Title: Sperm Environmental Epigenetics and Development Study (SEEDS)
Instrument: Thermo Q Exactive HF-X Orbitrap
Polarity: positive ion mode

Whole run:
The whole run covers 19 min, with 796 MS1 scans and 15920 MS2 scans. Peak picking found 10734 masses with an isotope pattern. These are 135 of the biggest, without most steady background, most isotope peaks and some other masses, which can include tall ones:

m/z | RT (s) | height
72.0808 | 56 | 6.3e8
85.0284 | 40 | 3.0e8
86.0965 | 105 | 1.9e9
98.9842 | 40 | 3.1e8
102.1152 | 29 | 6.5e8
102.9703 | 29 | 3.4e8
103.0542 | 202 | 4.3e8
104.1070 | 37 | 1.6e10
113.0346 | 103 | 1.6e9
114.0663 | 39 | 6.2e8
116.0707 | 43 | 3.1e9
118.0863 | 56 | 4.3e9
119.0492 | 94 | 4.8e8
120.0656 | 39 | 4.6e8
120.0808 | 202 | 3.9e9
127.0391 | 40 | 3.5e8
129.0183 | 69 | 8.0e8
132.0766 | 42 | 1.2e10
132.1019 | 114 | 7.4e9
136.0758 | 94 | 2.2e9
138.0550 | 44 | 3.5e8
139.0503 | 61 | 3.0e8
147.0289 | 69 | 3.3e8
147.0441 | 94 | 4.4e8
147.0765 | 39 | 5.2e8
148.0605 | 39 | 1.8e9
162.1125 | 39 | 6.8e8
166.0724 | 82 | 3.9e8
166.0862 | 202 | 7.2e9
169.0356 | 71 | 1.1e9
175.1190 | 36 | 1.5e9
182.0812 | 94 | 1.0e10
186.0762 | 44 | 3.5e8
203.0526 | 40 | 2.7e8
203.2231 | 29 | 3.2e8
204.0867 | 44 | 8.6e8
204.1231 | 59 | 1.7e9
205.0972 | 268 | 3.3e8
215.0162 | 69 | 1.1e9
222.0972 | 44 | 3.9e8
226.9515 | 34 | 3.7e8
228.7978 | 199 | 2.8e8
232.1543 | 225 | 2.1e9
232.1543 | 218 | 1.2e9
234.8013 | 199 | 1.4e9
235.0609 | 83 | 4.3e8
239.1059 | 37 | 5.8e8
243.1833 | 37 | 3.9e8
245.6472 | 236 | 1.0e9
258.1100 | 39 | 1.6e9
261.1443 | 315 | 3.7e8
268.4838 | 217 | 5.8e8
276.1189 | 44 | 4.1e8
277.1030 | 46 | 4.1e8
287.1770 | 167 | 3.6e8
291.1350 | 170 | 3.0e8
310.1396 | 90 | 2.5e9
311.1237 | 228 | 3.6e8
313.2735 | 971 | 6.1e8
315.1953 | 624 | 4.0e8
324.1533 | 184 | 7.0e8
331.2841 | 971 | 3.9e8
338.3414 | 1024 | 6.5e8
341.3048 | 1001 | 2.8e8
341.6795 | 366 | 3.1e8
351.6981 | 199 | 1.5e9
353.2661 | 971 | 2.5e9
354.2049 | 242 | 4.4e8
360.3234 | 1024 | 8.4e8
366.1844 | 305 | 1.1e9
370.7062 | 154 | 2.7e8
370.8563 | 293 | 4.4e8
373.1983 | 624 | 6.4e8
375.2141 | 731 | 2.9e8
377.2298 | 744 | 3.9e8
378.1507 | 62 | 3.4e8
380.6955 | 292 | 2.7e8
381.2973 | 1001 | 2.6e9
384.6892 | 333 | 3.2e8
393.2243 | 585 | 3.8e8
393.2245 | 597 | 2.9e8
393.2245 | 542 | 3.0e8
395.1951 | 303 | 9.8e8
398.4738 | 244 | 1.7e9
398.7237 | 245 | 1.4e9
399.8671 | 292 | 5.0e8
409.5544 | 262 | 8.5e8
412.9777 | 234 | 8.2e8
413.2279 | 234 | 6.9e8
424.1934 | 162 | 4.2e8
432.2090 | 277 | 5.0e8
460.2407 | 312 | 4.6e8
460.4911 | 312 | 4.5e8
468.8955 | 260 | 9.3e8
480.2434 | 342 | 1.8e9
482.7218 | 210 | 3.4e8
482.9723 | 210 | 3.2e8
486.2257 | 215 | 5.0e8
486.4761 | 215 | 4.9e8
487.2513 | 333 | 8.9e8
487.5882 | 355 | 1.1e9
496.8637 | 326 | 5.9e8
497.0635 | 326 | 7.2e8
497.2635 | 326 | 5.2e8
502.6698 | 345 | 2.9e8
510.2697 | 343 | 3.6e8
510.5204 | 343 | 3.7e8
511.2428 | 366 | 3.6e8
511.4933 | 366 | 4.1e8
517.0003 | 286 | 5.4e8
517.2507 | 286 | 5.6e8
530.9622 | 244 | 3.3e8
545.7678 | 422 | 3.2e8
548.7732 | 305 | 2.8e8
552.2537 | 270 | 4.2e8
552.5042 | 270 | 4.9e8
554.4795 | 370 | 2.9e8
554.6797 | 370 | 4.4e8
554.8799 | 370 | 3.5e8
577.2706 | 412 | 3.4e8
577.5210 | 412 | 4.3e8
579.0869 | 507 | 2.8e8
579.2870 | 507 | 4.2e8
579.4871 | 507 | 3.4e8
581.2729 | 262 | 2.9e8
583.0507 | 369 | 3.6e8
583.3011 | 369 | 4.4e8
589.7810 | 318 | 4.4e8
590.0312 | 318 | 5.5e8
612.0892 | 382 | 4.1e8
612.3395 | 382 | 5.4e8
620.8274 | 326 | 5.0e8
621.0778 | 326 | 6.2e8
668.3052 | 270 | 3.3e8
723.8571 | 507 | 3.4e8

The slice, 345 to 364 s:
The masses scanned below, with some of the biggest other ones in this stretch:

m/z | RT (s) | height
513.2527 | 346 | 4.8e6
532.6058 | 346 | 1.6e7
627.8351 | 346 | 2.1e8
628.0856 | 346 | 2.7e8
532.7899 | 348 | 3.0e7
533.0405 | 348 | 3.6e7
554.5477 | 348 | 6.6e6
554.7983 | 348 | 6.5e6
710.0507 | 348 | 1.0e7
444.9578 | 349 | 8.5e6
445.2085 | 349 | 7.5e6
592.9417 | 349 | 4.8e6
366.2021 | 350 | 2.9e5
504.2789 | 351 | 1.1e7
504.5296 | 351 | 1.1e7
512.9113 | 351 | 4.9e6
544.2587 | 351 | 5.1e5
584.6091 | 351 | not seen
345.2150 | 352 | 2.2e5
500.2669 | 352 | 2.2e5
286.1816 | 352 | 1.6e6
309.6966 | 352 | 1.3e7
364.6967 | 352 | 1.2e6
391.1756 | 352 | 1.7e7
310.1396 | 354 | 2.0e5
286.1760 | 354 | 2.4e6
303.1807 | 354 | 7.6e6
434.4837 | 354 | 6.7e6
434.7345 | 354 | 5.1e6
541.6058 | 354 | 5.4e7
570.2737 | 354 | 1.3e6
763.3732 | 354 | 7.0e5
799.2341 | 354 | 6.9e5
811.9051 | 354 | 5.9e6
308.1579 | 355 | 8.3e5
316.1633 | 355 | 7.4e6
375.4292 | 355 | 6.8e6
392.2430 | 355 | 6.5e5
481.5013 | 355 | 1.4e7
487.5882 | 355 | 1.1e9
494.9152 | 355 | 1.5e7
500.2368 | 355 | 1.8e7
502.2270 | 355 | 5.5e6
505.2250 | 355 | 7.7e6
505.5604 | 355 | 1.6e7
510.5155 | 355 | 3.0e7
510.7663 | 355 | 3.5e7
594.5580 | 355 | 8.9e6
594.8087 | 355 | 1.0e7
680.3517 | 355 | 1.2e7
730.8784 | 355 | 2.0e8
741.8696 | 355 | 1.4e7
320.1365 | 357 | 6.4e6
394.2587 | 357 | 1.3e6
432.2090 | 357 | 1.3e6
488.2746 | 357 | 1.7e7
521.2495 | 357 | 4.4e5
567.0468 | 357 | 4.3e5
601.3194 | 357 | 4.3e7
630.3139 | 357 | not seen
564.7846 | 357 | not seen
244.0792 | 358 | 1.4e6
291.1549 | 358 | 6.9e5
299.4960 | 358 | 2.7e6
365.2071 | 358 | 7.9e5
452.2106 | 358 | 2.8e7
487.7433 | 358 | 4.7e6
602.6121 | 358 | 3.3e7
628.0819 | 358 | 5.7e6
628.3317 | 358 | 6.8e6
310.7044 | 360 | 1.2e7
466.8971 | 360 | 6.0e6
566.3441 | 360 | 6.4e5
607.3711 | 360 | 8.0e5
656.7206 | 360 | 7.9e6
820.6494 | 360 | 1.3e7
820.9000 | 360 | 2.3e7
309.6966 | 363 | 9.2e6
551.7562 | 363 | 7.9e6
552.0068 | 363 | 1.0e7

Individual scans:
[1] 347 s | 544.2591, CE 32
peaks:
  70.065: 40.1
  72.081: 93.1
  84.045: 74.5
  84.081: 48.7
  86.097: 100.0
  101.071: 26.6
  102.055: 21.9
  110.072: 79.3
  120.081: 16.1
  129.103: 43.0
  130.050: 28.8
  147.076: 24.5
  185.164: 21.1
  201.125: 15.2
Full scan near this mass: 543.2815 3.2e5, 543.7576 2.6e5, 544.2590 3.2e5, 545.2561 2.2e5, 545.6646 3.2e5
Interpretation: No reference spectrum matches. No formula scored well. By mass alone: 147.076 C5H11N2O3+, 130.050 C5H8NO3+, 129.103 C6H13N2O+, 120.081 C8H10N+, 110.072 C5H8N3+, 102.055 C4H8NO2+, 101.071 C4H9N2O+, 86.097 C5H12N+, 84.081 C5H10N+, 84.045 C4H6NO+, 72.081 C4H10N+, 70.065 C4H8N+. Possible markers: 120.081 (phenylalanine immonium), 110.072 (histidine immonium), 86.097 (leucine or isoleucine immonium). The spectrum may be mixed.

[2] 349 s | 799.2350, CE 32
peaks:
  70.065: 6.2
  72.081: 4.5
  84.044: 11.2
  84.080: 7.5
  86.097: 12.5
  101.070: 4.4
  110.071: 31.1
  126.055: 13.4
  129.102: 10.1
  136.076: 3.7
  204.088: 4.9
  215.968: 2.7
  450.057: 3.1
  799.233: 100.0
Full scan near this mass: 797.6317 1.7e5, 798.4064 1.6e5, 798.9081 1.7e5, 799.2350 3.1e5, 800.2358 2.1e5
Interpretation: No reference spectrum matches. No formula scored well. By mass alone: 136.076 C8H10NO+, 129.102 C6H13N2O+, 126.055 C6H8NO2+, 110.071 C5H8N3+, 86.097 C5H12N+, 84.044 C4H6NO+, 72.081 C4H10N+, 70.065 C4H8N+. Possible markers: 110.071 (histidine immonium), 86.097 (leucine or isoleucine immonium), 84.044 (glutamate or glutamine fragment).

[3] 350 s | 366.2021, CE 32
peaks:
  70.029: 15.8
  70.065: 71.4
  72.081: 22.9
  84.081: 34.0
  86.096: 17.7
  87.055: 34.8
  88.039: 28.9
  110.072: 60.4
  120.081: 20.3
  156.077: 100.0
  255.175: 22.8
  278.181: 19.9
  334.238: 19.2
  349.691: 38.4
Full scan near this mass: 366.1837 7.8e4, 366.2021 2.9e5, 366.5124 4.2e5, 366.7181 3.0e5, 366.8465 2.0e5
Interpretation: Best ion formula, uncertain: C18H28N3O5+. Confidence 0.52. The spectrum may be mixed.
Peak assignments: m/z 70.029 C3H4NO+ | m/z 70.065 C4H8N+ | m/z 72.081 C4H10N+ | m/z 84.081 C5H10N+ | m/z 86.096 C5H12N+ | m/z 87.055 C3H7N2O+ | m/z 88.039 C3H6NO2+ | m/z 110.072 C5H8N3+ | m/z 120.081 C8H10N+ | m/z 156.077 C6H10N3O2+

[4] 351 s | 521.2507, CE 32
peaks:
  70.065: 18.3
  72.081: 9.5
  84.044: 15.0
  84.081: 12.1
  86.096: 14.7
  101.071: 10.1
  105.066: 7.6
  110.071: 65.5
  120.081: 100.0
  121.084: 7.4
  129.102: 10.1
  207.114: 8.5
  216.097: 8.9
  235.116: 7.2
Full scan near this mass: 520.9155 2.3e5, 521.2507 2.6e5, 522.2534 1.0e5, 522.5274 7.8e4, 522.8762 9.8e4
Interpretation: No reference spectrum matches. Candidate ion formulas, none certain: C27H33N6O5+ 0.21. By mass alone: 129.102 C6H13N2O+, 120.081 C8H10N+, 110.071 C5H8N3+, 105.066 C3H9N2O2+, 101.071 C4H9N2O+, 86.096 C5H12N+, 84.081 C5H10N+, 84.044 C4H6NO+, 72.081 C4H10N+, 70.065 C4H8N+. Possible markers: 120.081 (phenylalanine immonium), 110.071 (histidine immonium), 84.044 (glutamate or glutamine fragment). The spectrum may be mixed.

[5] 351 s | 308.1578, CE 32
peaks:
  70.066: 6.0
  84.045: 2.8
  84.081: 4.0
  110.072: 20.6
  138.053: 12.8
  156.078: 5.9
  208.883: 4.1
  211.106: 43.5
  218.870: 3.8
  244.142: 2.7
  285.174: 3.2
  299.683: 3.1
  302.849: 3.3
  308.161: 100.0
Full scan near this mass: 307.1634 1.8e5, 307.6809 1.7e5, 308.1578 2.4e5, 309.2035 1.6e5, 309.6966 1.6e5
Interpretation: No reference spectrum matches. No formula scored well. By mass alone: 110.072 C5H8N3+, 84.081 C5H10N+, 84.045 C4H6NO+, 70.066 C4H8N+. Possible markers: 110.072 (histidine immonium). The spectrum may be mixed.

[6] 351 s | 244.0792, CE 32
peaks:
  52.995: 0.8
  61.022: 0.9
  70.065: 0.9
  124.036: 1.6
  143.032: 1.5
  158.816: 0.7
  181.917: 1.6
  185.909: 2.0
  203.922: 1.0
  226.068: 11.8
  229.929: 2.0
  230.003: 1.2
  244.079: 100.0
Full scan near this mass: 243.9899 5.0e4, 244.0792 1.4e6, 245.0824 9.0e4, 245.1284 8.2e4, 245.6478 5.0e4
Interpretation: Ion formula C8H15NNaO6+; adduct and structure open. This scan alone may not settle the call.

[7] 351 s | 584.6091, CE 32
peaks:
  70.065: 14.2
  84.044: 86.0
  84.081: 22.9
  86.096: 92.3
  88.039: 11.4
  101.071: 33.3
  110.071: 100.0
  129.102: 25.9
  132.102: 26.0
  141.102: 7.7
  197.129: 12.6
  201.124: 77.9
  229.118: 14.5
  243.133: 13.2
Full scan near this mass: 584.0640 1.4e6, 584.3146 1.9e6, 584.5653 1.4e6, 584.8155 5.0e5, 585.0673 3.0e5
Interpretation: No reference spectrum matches. Candidate ion formulas, none certain: C36H78N3O2+ 0.09. By mass alone: 141.102 C7H13N2O+, 132.102 C6H14NO2+, 129.102 C6H13N2O+, 110.071 C5H8N3+, 101.071 C4H9N2O+, 88.039 C3H6NO2+, 86.096 C5H12N+, 84.081 C5H10N+, 84.044 C4H6NO+, 70.065 C4H8N+. Possible markers: 110.071 (histidine immonium), 86.096 (leucine or isoleucine immonium), 84.081 (lysine or pipecolate immonium).

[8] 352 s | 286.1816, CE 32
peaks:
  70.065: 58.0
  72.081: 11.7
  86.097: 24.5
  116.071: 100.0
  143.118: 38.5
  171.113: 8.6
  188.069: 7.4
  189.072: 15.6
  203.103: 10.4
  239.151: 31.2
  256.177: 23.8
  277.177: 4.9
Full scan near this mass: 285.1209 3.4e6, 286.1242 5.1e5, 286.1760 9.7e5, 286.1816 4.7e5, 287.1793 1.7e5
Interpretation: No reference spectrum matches. No formula scored well. By mass alone: 116.071 C5H10NO2+, 86.097 C5H12N+, 72.081 C4H10N+, 70.065 C4H8N+. Possible markers: 86.097 (leucine or isoleucine immonium), 70.065 (proline immonium). The spectrum may be mixed.

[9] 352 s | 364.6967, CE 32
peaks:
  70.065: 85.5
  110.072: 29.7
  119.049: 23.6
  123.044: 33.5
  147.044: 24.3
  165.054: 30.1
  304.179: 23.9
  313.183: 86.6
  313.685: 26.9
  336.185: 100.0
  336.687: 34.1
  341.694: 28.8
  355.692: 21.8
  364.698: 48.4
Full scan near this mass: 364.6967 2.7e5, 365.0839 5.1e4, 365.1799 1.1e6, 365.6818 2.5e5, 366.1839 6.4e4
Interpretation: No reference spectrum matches. No formula scored well. By mass alone: 123.044 C7H7O2+, 110.072 C5H8N3+, 70.065 C4H8N+. Possible markers: 110.072 (histidine immonium), 70.065 (proline immonium). The spectrum may be mixed.

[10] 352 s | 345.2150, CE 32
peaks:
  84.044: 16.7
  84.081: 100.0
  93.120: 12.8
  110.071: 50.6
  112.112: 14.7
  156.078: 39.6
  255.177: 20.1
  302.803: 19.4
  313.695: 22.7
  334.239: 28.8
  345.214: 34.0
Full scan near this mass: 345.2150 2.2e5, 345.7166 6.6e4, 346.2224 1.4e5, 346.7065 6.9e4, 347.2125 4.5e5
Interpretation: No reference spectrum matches. No formula scored well. By mass alone: 112.112 C7H14N+, 110.071 C5H8N3+, 84.081 C5H10N+, 84.044 C4H6NO+. Possible markers: 110.071 (histidine immonium), 84.081 (lysine or pipecolate immonium), 84.044 (glutamate or glutamine fragment).

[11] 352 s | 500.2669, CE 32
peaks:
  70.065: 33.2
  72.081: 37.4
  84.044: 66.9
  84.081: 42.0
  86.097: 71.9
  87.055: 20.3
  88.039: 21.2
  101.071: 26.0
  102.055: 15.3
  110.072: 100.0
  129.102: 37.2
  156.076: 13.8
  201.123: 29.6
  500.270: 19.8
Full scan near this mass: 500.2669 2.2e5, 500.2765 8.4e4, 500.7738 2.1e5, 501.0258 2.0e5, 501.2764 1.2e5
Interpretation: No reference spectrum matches. No formula scored well. By mass alone: 129.102 C6H13N2O+, 110.072 C5H8N3+, 102.055 C4H8NO2+, 101.071 C4H9N2O+, 88.039 C3H6NO2+, 87.055 C3H7N2O+, 86.097 C5H12N+, 84.081 C5H10N+, 84.044 C4H6NO+, 72.081 C4H10N+, 70.065 C4H8N+. Possible markers: 110.072 (histidine immonium), 86.097 (leucine or isoleucine immonium), 84.081 (lysine or pipecolate immonium). The spectrum may be mixed.

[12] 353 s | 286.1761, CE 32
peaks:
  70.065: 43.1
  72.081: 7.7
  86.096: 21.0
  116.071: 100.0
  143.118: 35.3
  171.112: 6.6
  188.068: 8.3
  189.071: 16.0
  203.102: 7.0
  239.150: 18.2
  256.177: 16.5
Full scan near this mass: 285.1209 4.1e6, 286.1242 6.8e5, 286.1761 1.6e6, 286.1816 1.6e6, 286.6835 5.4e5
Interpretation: Likely formula C13H23N3O4 ([M+H]+, ion C13H24N3O4+). Confidence 0.95.
Ranked candidates for C13H23N3O4 [M+H]+: Ala-Val-Pro, CC(N)C(=O)NC(C(=O)N1CCCC1C(=O)O)C(C)C (0.51) | Val-Ala-Pro, CC(NC(=O)C(N)C(C)C)C(=O)N1CCCC1C(=O)O (0.04) | CC(C)CC(N)C(=O)NCC(=O)N1CCCC1C(=O)O (0.04) | other (0.41)
Peak assignments: m/z 70.065 C4H8N+ | m/z 72.081 C4H10N+ | m/z 86.096 C5H12N+ | m/z 116.071 C5H10NO2+ | m/z 143.118 C7H15N2O+ | m/z 171.112 C8H15N2O2+

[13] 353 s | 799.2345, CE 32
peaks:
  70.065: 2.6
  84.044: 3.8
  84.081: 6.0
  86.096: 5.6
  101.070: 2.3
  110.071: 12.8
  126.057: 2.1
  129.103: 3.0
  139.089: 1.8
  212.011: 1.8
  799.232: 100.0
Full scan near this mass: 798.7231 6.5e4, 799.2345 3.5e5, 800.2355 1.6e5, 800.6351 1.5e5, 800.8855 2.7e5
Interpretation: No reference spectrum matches. No formula scored well. By mass alone: 129.103 C6H13N2O+, 110.071 C5H8N3+, 86.096 C5H12N+, 84.081 C5H10N+, 84.044 C4H6NO+, 70.065 C4H8N+. Possible markers: 110.071 (histidine immonium), 86.096 (leucine or isoleucine immonium), 84.081 (lysine or pipecolate immonium).

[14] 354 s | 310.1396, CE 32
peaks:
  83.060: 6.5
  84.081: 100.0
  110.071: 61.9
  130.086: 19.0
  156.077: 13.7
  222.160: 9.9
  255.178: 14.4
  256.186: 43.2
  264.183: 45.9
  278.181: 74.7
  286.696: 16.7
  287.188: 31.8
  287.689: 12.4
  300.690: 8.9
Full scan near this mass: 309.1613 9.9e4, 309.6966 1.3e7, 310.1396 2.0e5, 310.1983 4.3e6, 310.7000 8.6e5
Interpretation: Best ion formula, uncertain: C14H20N3O5+. This ion alone may not settle the call. The spectrum may be mixed.

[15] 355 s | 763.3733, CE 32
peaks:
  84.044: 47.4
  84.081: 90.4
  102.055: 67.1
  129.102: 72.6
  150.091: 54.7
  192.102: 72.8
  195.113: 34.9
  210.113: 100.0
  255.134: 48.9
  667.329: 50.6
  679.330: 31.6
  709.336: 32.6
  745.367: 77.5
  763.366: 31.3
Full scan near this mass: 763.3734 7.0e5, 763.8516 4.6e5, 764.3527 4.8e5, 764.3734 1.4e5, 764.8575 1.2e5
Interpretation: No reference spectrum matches. No formula scored well. By mass alone: 150.091 C9H12NO+, 129.102 C6H13N2O+, 102.055 C4H8NO2+, 84.081 C5H10N+, 84.044 C4H6NO+. Possible markers: 84.081 (lysine or pipecolate immonium), 84.044 (glutamate or glutamine fragment).

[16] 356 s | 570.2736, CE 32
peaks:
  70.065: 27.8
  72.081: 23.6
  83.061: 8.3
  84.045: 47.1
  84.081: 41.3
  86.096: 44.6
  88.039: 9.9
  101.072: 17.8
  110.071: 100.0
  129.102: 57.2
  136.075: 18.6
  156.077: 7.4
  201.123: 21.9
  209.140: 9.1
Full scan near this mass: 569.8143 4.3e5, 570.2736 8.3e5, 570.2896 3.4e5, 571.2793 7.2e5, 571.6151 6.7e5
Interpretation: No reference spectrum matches. No formula scored well. By mass alone: 156.077 C6H10N3O2+, 129.102 C6H13N2O+, 110.071 C5H8N3+, 101.072 C4H9N2O+, 88.039 C3H6NO2+, 86.096 C5H12N+, 84.081 C5H10N+, 84.045 C4H6NO+, 83.061 C4H7N2+, 72.081 C4H10N+, 70.065 C4H8N+. Possible markers: 110.071 (histidine immonium), 86.096 (leucine or isoleucine immonium), 84.081 (lysine or pipecolate immonium).

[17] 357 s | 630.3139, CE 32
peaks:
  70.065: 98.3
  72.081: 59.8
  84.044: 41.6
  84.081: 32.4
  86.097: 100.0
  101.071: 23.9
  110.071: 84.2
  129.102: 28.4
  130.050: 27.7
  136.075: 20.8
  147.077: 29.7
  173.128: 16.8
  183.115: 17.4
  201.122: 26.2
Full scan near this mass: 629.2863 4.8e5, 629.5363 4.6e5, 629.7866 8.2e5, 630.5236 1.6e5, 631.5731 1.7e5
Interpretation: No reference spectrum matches. Candidate ion formulas, none certain: C31H44N5O9+ 0.12. By mass alone: 147.077 C5H11N2O3+, 130.050 C5H8NO3+, 129.102 C6H13N2O+, 110.071 C5H8N3+, 101.071 C4H9N2O+, 86.097 C5H12N+, 84.081 C5H10N+, 84.044 C4H6NO+, 72.081 C4H10N+, 70.065 C4H8N+. Possible markers: 110.071 (histidine immonium), 86.097 (leucine or isoleucine immonium), 84.081 (lysine or pipecolate immonium).

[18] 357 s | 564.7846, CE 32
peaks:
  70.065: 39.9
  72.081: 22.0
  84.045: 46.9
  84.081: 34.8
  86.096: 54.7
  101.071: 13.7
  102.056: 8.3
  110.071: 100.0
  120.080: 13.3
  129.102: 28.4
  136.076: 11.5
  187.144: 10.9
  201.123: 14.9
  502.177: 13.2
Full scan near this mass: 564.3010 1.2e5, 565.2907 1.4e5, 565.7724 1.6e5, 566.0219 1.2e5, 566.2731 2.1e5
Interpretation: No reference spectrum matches. No formula scored well. By mass alone: 136.076 C8H10NO+, 129.102 C6H13N2O+, 120.080 C8H10N+, 110.071 C5H8N3+, 101.071 C4H9N2O+, 86.096 C5H12N+, 84.081 C5H10N+, 84.045 C4H6NO+, 72.081 C4H10N+, 70.065 C4H8N+. Possible markers: 110.071 (histidine immonium), 86.096 (leucine or isoleucine immonium), 84.081 (lysine or pipecolate immonium).

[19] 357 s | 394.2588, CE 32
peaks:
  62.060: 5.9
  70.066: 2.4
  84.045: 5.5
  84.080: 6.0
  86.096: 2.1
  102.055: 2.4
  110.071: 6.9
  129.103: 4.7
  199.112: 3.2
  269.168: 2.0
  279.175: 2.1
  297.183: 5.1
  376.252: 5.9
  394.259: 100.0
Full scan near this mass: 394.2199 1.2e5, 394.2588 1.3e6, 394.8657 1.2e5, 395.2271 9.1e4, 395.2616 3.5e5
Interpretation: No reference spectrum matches. No formula scored well. By mass alone: 129.103 C6H13N2O+, 110.071 C5H8N3+, 102.055 C4H8NO2+, 86.096 C5H12N+, 84.045 C4H6NO+, 70.066 C4H8N+, 62.060 C2H8NO+. Possible markers: 110.071 (histidine immonium), 86.096 (leucine or isoleucine immonium), 84.045 (glutamate or glutamine fragment).

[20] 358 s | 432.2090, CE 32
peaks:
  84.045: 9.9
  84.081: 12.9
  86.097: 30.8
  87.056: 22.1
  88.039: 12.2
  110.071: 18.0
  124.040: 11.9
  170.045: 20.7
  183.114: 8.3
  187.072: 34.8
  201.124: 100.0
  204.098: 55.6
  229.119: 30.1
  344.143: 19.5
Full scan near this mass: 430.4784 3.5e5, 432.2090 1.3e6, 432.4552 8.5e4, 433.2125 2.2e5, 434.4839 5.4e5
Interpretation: Likely formula C17H29N5O8 ([M+H]+, ion C17H30N5O8+). Confidence 1.00.
Peak assignments: m/z 84.045 C4H6NO+ | m/z 84.081 C5H10N+ | m/z 86.097 C5H12N+ | m/z 87.056 C3H7N2O+ | m/z 88.039 C3H6NO2+ | m/z 110.071 C5H8N3+ | m/z 124.040 C6H6NO2+ | m/z 183.114 C9H15N2O2+ | m/z 187.072 C7H11N2O4+ | m/z 201.124 C9H17N2O3+ | m/z 204.098 C7H14N3O4+ | m/z 229.119 C10H17N2O4+

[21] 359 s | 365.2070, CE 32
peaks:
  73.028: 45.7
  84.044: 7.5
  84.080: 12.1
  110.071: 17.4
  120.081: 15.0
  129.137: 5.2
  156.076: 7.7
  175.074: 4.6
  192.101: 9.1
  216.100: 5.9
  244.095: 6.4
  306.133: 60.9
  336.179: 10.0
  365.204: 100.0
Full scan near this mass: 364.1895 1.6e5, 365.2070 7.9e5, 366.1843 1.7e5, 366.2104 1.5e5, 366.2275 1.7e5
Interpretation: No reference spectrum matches. No formula scored well. Neutral losses: C3H9N to 306.133. By mass alone: 120.081 C8H10N+, 110.071 C5H8N3+, 84.080 C5H10N+, 84.044 C4H6NO+, 73.028 C3H5O2+. Possible markers: 120.081 (phenylalanine immonium), 110.071 (histidine immonium), 84.080 (lysine or pipecolate immonium).

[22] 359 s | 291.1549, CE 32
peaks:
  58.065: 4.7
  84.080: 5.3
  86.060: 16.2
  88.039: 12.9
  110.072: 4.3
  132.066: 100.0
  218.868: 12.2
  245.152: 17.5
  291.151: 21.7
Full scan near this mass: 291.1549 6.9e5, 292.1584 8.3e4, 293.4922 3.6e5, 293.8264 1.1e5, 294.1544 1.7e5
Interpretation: Likely formula C12H22N2O6 ([M+H]+, ion C12H23N2O6+). Confidence 0.98.
Peak assignments: m/z 58.065 C3H8N+ | m/z 84.080 C5H10N+ | m/z 86.060 C4H8NO+ | m/z 88.039 C3H6NO2+ | m/z 132.066 C5H10NO3+

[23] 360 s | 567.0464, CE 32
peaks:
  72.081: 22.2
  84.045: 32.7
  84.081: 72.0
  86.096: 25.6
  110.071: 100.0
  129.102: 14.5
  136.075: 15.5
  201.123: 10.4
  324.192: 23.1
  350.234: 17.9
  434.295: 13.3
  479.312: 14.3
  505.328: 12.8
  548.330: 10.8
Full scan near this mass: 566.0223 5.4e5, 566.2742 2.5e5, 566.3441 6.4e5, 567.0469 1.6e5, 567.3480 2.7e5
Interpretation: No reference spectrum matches. No formula scored well. By mass alone: 129.102 C6H13N2O+, 110.071 C5H8N3+, 86.096 C5H12N+, 84.081 C5H10N+, 84.045 C4H6NO+, 72.081 C4H10N+. Possible markers: 110.071 (histidine immonium), 86.096 (leucine or isoleucine immonium), 84.081 (lysine or pipecolate immonium). The spectrum may be mixed.

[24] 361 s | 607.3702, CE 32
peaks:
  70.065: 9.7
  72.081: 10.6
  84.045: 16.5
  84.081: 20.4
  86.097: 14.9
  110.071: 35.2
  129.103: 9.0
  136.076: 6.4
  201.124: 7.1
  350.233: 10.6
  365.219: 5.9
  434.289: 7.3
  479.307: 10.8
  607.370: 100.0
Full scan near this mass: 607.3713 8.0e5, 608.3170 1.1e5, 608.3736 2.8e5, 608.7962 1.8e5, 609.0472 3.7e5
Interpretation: Best formula C31H50N4O8 as [M+H]+; not identified further.
Peak assignments: m/z 70.065 C4H8N+ | m/z 72.081 C4H10N+ | m/z 84.045 C4H6NO+ | m/z 84.081 C5H10N+ | m/z 86.097 C5H12N+ | m/z 110.071 C5H8N3+ | m/z 129.103 C6H13N2O+ | m/z 136.076 C8H10NO+ | m/z 201.124 C9H17N2O3+ | m/z 350.233 C20H32NO4+ | m/z 479.307 C21H43N4O8+ | m/z 607.370 precursor

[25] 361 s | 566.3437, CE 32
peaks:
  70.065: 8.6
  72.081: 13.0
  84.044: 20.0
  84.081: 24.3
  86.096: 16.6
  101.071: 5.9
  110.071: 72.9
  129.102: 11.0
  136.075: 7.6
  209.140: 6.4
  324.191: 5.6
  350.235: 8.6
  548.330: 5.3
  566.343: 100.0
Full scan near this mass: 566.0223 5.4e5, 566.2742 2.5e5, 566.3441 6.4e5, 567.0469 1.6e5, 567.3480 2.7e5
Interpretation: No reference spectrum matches. Candidate ion formulas, none certain: C29H48N3O8+ 0.59. Top candidate: [M+H]+ of C29H47N3O8. If C29H48N3O8+: fragment formulas: 324.191 C16H26N3O4+, 136.075 C8H10NO+, 129.102 C6H13N2O+, 110.071 C5H8N3+, 101.071 C4H9N2O+, 86.096 C5H12N+, 84.081 C5H10N+, 84.044 C4H6NO+, 72.081 C4H10N+, 70.065 C4H8N+. The spectrum may be mixed.

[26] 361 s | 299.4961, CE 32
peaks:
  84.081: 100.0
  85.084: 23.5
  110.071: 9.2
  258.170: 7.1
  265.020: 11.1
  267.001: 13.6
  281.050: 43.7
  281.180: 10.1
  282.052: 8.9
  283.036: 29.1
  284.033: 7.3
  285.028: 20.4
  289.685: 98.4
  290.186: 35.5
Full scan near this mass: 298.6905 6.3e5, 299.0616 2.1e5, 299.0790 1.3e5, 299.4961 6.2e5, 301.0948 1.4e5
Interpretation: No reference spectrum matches. No formula scored well. By mass alone: 84.081 C5H10N+. Possible markers: 84.081 (lysine or pipecolate immonium). The spectrum may be mixed.

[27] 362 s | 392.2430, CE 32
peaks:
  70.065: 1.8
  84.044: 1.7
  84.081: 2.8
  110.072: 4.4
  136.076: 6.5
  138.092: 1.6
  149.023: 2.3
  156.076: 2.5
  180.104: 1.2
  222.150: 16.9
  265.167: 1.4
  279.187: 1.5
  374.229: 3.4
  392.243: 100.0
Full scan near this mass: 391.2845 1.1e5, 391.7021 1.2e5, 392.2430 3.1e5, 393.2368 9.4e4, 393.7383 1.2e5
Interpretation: Best ion formula, uncertain: C22H34NO5+. Confidence 0.83.
Peak assignments: m/z 70.065 C4H8N+ | m/z 84.044 C4H6NO+ | m/z 84.081 C5H10N+ | m/z 136.076 C8H10NO+ | m/z 138.092 C8H12NO+ | m/z 149.023 C8H5O3+ | m/z 222.150 C13H20NO2+ | m/z 392.243 precursor

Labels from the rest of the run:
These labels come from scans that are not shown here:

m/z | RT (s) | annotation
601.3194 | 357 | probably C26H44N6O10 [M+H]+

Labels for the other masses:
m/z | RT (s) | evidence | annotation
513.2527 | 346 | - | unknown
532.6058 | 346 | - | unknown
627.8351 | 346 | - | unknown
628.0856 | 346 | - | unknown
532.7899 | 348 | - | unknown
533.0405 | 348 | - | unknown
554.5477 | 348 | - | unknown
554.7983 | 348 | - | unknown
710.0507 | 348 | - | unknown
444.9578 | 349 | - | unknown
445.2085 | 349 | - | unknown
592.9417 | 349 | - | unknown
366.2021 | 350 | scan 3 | tentatively C18H28N3O5+ (the spectrum may be mixed)
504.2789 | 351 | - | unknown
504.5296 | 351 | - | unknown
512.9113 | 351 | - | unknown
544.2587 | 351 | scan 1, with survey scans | probably an isotope peak of 543.7574
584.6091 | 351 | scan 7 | unknown
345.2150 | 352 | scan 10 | unknown
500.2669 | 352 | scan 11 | unknown
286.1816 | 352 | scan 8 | unknown
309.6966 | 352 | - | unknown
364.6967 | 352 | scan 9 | unknown
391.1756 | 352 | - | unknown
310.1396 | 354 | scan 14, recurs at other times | tentatively C14H20N3O5+ (the spectrum may be mixed) (perhaps background, or a peak's tail)
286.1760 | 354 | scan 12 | probably C13H23N3O4 [M+H]+
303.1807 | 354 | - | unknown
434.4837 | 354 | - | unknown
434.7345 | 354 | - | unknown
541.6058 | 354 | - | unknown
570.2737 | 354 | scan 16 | unknown
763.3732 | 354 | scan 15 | unknown
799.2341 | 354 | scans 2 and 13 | unknown
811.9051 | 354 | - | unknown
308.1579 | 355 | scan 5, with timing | probably [M+Na]+ of the molecule that gives 286.1760 (C13H23N3O4)
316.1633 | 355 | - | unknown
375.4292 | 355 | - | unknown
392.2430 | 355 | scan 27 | tentatively C22H34NO5+
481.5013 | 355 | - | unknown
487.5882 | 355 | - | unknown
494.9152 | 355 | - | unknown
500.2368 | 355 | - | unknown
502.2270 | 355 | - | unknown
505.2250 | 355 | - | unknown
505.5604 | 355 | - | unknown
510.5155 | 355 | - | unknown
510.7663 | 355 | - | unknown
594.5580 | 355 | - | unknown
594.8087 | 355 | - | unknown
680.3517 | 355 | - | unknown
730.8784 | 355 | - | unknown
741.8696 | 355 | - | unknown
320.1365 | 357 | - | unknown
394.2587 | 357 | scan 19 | unknown
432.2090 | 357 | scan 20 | probably C17H29N5O8 [M+H]+
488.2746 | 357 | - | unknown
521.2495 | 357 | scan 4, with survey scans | probably an isotope peak of 520.9156
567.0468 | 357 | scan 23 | unknown
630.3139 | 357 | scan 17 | unknown
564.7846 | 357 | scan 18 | unknown
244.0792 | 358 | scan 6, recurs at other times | probably C8H15NNaO6+ (perhaps background, or a peak's tail)
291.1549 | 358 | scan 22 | probably C12H22N2O6 [M+H]+
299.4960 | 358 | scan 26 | unknown
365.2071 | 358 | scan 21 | unknown
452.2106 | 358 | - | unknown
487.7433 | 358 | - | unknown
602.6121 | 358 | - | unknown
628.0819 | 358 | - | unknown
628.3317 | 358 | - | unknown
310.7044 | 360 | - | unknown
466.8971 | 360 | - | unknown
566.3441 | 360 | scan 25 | unknown
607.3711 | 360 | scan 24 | probably C31H50N4O8 [M+H]+
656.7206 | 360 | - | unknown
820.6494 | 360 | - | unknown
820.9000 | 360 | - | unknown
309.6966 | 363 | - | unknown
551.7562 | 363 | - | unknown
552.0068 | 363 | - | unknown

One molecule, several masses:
- At 354 s, 2 masses probably come from one molecule, C13H23N3O4: 286.1760 [M+H]+ and 308.1579 [M+Na]+.